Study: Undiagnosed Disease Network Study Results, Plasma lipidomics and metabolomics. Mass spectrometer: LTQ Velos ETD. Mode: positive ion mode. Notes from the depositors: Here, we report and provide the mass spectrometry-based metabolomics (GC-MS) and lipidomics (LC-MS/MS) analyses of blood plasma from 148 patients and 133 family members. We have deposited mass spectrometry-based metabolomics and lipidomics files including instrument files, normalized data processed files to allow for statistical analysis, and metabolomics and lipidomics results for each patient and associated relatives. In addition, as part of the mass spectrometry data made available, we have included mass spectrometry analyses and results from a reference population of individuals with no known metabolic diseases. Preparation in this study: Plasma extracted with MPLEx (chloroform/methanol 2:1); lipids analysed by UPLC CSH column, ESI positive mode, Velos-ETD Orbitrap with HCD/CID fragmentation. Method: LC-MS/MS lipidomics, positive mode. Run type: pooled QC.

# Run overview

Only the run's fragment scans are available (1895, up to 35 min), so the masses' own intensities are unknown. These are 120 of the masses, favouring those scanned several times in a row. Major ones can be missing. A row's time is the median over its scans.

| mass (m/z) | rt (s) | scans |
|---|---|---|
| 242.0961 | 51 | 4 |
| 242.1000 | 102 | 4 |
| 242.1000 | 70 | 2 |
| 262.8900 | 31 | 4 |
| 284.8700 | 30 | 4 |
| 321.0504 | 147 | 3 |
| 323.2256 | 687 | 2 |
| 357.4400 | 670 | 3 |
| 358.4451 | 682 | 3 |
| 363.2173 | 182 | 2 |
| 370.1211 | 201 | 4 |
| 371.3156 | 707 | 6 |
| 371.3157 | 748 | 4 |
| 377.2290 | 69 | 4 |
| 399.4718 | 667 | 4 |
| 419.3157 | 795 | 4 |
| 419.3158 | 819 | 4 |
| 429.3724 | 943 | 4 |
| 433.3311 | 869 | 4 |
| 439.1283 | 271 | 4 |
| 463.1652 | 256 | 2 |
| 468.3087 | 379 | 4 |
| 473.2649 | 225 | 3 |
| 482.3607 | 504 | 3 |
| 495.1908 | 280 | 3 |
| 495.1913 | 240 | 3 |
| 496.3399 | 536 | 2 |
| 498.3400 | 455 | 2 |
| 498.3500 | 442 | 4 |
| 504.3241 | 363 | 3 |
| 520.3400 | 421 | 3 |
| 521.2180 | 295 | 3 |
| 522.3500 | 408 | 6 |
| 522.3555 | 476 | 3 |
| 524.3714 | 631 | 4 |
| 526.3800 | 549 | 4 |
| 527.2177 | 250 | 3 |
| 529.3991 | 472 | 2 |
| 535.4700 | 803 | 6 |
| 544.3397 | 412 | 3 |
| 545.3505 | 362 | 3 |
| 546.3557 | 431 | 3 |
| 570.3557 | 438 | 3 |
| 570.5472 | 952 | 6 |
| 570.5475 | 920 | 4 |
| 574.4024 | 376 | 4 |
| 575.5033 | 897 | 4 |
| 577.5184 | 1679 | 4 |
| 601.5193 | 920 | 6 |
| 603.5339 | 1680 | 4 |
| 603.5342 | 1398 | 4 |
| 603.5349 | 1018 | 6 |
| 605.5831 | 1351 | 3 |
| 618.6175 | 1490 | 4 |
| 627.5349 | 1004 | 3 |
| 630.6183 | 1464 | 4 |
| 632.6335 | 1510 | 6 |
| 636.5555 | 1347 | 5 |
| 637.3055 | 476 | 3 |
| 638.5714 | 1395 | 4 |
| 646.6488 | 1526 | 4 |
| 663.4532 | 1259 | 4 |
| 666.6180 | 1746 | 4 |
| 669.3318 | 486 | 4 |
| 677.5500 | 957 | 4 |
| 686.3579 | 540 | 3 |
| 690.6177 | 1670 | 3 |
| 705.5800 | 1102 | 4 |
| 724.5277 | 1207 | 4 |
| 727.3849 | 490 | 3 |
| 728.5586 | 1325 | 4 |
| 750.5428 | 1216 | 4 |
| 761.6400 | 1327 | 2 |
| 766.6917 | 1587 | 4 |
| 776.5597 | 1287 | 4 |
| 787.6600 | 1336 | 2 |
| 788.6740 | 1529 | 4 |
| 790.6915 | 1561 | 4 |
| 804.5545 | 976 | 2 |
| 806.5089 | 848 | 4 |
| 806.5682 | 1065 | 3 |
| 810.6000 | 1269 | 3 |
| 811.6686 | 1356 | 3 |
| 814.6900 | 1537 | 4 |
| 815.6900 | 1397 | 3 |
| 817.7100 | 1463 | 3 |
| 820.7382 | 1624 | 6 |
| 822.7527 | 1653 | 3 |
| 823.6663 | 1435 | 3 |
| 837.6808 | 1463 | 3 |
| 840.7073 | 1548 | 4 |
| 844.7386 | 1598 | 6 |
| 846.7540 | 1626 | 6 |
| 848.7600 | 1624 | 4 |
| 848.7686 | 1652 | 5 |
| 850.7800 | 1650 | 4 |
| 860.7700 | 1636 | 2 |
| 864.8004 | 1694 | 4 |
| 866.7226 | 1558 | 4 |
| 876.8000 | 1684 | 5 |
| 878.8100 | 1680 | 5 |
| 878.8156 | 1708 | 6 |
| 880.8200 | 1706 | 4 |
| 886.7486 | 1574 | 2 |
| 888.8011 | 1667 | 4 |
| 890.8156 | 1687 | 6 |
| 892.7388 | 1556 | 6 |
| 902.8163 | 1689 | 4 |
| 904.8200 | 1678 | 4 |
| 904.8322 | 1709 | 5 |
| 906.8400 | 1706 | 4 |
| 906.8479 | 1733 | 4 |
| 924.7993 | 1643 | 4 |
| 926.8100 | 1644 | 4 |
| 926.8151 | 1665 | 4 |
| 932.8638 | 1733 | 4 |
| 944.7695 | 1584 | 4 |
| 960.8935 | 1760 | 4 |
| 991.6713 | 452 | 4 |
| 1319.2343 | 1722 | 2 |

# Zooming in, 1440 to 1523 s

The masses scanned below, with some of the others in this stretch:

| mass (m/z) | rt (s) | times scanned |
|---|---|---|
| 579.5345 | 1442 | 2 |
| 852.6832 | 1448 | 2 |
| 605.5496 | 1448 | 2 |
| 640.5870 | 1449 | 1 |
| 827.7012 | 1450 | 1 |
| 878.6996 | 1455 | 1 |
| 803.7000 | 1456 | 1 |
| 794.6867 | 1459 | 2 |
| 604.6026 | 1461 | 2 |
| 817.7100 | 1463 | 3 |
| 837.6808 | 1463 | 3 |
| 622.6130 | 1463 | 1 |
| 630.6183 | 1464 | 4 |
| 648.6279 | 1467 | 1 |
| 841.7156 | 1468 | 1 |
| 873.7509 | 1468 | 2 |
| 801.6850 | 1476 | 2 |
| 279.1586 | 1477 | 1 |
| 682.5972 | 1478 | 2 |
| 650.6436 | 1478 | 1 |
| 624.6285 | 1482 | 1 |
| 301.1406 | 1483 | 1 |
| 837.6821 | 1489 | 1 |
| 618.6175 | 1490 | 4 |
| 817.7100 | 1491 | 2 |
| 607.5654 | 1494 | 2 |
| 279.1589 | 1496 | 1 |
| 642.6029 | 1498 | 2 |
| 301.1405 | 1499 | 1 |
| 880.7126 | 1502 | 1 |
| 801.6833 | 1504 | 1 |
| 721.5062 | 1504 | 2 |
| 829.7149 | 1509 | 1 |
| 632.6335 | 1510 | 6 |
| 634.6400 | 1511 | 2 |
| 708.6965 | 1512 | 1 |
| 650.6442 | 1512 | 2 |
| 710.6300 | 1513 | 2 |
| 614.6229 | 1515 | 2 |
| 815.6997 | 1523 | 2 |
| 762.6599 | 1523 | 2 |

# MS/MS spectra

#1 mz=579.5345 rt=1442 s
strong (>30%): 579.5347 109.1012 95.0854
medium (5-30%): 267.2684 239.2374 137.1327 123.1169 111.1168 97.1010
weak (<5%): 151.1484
Best ion formula, uncertain: C37H71O4+.
Peak formulas, by exact mass:
- 95.0854 = C7H11+
- 97.1010 = C7H13+
- 109.1012 = C8H13+
- 111.1168 = C8H15+
- 123.1169 = C9H15+
- 137.1327 = C10H17+
- 151.1484 = C11H19+
- 239.2374 = C16H31O+
- 267.2684 = C18H35O+
- 579.5347 = C37H71O4+ (precursor)

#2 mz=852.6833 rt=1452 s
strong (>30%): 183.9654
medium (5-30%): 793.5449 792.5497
Ion formula C50H95NO7P+; adduct and structure open. A better scan would help confirm this.

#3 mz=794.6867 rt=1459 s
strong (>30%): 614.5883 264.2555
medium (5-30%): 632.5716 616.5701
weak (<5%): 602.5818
Ion C48H92NO7+, likely [M+H-H2O]+ of C48H93NO8; structure open. Class: Sphingolipids. A better scan would help confirm this.
Peak formulas, by exact mass:
- 614.5883 = C41H76NO2+
- 632.5716 = C41H76O4+•

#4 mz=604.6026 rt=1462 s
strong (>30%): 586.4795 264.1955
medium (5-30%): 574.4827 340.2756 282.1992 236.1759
Ion formula C40H78NO2+; adduct and structure open. A better scan would help confirm this. Much of the strong signal is not assigned to this ion.

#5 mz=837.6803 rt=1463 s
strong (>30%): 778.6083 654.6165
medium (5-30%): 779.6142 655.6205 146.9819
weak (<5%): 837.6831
Probably SM 42:1;O2, C47H95N2O6P, as [M+Na]+.
Peak formulas, by exact mass:
- 146.9819 = C2H5NaO4P+
- 778.6083 = C44H86NNaO6P+
- 837.6831 = C47H95N2NaO6P+ (precursor)

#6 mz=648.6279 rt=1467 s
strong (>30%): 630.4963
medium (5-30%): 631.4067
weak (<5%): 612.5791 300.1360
Ion formula C42H82NO3+; adduct and structure open. A better scan would help confirm this. Much of the strong signal is not assigned to this ion.

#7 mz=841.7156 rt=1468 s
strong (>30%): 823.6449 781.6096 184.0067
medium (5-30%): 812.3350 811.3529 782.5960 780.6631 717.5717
Best ion formula, uncertain: C49H98N2O6P+. A better scan would help confirm this.

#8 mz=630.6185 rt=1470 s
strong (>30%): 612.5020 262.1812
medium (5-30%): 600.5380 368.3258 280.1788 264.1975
Ion formula C42H80NO2+; adduct and structure open. A better scan would help confirm this. Much of the strong signal is not assigned to this ion.

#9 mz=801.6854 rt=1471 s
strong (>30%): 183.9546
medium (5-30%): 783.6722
Best ion formula, uncertain: C46H94N2O6P+.

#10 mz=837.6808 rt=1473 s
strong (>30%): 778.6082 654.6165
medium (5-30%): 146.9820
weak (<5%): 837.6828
Probably SM 42:1;O2, C47H95N2O6P, as [M+Na]+.
Peak formulas, by exact mass:
- 146.9820 = C2H5NaO4P+
- 778.6082 = C44H86NNaO6P+
- 837.6828 = C47H95N2NaO6P+ (precursor)

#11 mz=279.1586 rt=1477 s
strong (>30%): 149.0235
Ion C16H23O4+, likely [M+H]+ of C16H22O4; structure open.
Candidates for C16H22O4 [M+H]+, with the chance of each:
- Dibutyl phthalate, CCCCOC(=O)c1ccccc1C(=O)OCCCC (0.27)
- Diisobutyl phthalate, CC(C)COC(=O)c1ccccc1C(=O)OCC(C)C (0.07)
- Octyl hydrogen phthalate, CCCCCCCCOC(=O)c1ccccc1C(=O)O (0.06)
- not listed (0.60)
Peak formulas, by exact mass:
- 149.0235 = C8H5O3+

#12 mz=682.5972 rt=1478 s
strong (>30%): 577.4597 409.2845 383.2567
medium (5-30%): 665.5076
Ion formula C41H80NO6+; adduct and structure open. A better scan would help confirm this. Much of the strong signal is not assigned to this ion.

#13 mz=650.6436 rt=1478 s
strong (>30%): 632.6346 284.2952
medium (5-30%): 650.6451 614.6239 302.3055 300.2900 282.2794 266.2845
Tentatively the lipid Cer 42:1;O2 (C42H83NO3, [M+H]+).
Peak formulas, by exact mass:
- 266.2845 = C18H36N+
- 282.2794 = C18H36NO+
- 284.2952 = C18H38NO+
- 300.2900 = C18H38NO2+
- 302.3055 = C18H40NO2+
- 614.6239 = C42H80NO+
- 632.6346 = C42H82NO2+
- 650.6451 = C42H84NO3+ (precursor)

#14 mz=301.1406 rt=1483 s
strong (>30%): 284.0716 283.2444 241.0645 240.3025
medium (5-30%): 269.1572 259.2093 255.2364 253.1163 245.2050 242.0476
Ion formula C16H22NaO4+; adduct and structure open. This ion alone may not settle the call. Much of the strong signal is not assigned to this ion.

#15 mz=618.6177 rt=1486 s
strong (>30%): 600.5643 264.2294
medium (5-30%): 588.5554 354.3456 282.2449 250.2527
Ion formula C41H80NO2+; adduct and structure open. A better scan would help confirm this. Much of the strong signal is not assigned to this ion.

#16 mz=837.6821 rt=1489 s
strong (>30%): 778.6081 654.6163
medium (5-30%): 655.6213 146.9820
Probably SM 42:1;O2, C47H95N2O6P, as [M+Na]+.
Peak formulas, by exact mass:
- 146.9820 = C2H5NaO4P+
- 778.6081 = C44H86NNaO6P+

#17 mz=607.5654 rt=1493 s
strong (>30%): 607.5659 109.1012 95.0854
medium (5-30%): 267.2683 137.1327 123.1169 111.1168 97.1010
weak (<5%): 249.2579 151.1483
Ion formula C39H75O4+; adduct and structure open.
Peak formulas, by exact mass:
- 95.0854 = C7H11+
- 97.1010 = C7H13+
- 109.1012 = C8H13+
- 111.1168 = C8H15+
- 123.1169 = C9H15+
- 137.1327 = C10H17+
- 151.1483 = C11H19+
- 249.2579 = C18H33+
- 267.2683 = C18H35O+
- 607.5659 = C39H75O4+ (precursor)

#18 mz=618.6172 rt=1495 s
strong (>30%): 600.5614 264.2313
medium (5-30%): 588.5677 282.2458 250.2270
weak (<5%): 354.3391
Ion formula C41H80NO2+; adduct and structure open. A better scan would help confirm this.

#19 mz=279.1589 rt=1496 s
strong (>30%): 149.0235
Ion C16H23O4+, likely [M+H]+ of C16H22O4; structure open. Class: Benzene and substituted derivatives.
Candidates for C16H22O4 [M+H]+, with the chance of each:
- Dibutyl phthalate, CCCCOC(=O)c1ccccc1C(=O)OCCCC (0.27)
- Diisobutyl phthalate, CC(C)COC(=O)c1ccccc1C(=O)OCC(C)C (0.06)
- Octyl hydrogen phthalate, CCCCCCCCOC(=O)c1ccccc1C(=O)O (0.06)
- not listed (0.61)
Peak formulas, by exact mass:
- 149.0235 = C8H5O3+

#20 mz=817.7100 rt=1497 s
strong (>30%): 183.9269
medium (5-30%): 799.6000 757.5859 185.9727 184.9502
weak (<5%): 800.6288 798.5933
Best ion formula, uncertain: C47H96N2O6P+. The selected precursor is its M+2 isotope peak.

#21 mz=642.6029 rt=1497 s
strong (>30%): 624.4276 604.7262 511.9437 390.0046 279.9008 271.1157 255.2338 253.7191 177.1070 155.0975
Best ion formula, uncertain: C39H80NO5+.

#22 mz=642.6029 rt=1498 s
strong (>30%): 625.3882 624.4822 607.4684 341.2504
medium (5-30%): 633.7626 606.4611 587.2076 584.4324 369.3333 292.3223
Best ion formula, uncertain: C39H80NO5+.

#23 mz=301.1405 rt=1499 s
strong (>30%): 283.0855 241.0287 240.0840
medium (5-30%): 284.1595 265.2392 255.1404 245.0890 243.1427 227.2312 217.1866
Ion formula C16H22NaO4+; adduct and structure open. This ion alone may not settle the call. Much of the strong signal is not assigned to this ion.

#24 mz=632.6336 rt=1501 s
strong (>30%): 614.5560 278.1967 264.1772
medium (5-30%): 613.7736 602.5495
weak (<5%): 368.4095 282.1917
Best ion formula, uncertain: C42H82NO2+. A better scan would help confirm this. Much of the strong signal is not assigned to this ion.

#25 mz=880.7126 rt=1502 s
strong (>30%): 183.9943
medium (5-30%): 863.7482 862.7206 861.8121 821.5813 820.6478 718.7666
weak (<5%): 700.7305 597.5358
Tentatively the lipid PC O-44:4 (C52H98NO7P, [M+H]+). A better scan would help confirm this.
Peak formulas, by exact mass:
- 597.5358 = C37H74O3P+
- 700.7305 = C48H94NO+

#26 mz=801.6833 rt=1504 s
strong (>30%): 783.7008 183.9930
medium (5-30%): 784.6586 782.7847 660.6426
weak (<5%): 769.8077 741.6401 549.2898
Probably SM 41:1;O2, C46H93N2O6P, as [M+H]+. A better scan would help confirm this.
Peak formulas, by exact mass:
- 183.9930 = C7H5O4P+•
- 660.6426 = C40H87NO3P+
- 784.6586 = C46H91NO6P+

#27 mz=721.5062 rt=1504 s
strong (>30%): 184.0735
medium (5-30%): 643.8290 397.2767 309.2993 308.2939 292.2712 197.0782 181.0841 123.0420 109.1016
Low-mass fragments fit 109.1016 C8H13+.

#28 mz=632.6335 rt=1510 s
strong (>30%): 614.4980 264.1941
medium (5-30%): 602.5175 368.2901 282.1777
Best ion formula, uncertain: C42H82NO2+. A better scan would help confirm this. Much of the strong signal is not assigned to this ion.

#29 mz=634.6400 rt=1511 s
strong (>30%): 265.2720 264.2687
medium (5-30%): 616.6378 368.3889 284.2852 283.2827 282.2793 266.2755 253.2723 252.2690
Best ion formula, uncertain: C42H82NO2+. The selected precursor is its M+2 isotope peak.

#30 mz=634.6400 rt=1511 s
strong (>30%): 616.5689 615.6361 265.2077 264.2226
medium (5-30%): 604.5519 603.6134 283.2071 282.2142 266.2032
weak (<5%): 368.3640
Ion formula C42H82NO2+; adduct and structure open. The selected precursor is its M+2 isotope peak.

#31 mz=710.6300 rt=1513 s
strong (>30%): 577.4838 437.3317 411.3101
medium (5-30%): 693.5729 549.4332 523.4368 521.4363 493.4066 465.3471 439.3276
Ion formula C43H84NO6+; adduct and structure open. A better scan would help confirm this. Much of the strong signal is not assigned to this ion.

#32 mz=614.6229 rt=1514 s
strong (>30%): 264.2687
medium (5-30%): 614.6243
Tentatively the lipid Cer 42:1;O2 (C42H83NO3, [M+H-2H2O]+).
Peak formulas, by exact mass:
- 264.2687 = C18H34N+
- 614.6243 = C42H80NO+ (precursor)

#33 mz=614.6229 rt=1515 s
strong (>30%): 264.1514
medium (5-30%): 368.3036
Best ion formula, uncertain: C42H80NO+.

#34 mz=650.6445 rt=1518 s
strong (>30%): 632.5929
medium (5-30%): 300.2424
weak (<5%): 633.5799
Ion formula C42H84NO3+; adduct and structure open. A better scan would help confirm this. Much of the strong signal is not assigned to this ion.

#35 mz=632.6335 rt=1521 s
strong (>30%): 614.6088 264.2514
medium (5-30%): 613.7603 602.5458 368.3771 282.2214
Ion formula C42H82NO2+; adduct and structure open. A better scan would help confirm this. Much of the strong signal is not assigned to this ion.

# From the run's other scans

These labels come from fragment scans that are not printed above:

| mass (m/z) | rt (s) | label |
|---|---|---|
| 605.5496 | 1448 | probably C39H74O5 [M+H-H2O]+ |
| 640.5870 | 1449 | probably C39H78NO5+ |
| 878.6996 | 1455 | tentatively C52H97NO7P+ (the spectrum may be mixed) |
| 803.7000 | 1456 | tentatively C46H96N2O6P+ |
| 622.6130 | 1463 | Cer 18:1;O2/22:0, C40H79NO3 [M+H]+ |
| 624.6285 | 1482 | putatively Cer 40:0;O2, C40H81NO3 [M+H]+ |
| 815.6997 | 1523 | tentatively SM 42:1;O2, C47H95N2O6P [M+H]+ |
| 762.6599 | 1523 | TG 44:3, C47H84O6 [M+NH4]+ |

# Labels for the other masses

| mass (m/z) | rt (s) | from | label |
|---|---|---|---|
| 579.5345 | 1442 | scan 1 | tentatively C37H71O4+ |
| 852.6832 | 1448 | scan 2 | probably C50H95NO7P+ |
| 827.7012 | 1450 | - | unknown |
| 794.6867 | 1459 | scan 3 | probably C48H93NO8 [M+H-H2O]+ |
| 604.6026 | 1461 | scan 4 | probably C40H78NO2+ (the spectrum may be mixed) |
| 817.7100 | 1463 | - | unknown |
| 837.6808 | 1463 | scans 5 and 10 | likely SM 42:1;O2, C47H95N2O6P [M+Na]+ |
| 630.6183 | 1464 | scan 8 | probably C42H80NO2+ (the spectrum may be mixed) |
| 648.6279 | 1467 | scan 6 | probably C42H82NO3+ (the spectrum may be mixed) |
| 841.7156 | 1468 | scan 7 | tentatively C49H98N2O6P+ |
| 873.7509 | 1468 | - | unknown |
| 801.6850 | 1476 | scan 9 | tentatively C46H94N2O6P+ |
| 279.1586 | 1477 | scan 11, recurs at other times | probably C16H22O4 [M+H]+ (perhaps background, or a peak's tail) |
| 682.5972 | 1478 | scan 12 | probably C41H80NO6+ (the spectrum may be mixed) |
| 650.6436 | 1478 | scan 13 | tentatively Cer 42:1;O2, C42H83NO3 [M+H]+ |
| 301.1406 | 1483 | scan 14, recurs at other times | probably C16H22NaO4+ (the spectrum may be mixed) (perhaps background, or a peak's tail) |
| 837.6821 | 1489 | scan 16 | likely SM 42:1;O2, C47H95N2O6P [M+Na]+ |
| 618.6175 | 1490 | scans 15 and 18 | probably C41H80NO2+ (the spectrum may be mixed) |
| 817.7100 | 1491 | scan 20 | perhaps an isotope peak of C47H96N2O6P+ |
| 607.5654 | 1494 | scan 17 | C39H75O4+ |
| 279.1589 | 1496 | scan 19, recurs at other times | probably C16H22O4 [M+H]+ (perhaps background, or a peak's tail) |
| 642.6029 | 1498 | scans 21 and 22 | tentatively C39H80NO5+ |
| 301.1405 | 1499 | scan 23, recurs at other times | probably C16H22NaO4+ (the spectrum may be mixed) (perhaps background, or a peak's tail) |
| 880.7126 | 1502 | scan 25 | tentatively PC O-44:4, C52H98NO7P [M+H]+ |
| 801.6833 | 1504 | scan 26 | likely SM 41:1;O2, C46H93N2O6P [M+H]+ |
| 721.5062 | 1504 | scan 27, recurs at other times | unknown (perhaps background, or a peak's tail) |
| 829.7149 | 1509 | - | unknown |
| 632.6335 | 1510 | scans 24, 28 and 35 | tentatively C42H82NO2+ (the spectrum may be mixed) |
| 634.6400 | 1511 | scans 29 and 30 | perhaps an isotope peak of C42H82NO2+ |
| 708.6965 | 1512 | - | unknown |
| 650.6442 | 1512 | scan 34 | probably C42H84NO3+ (the spectrum may be mixed) |
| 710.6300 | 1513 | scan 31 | probably C43H84NO6+ (the spectrum may be mixed) |
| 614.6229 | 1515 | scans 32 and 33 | tentatively Cer 42:1;O2, C42H83NO3 [M+H-2H2O]+ |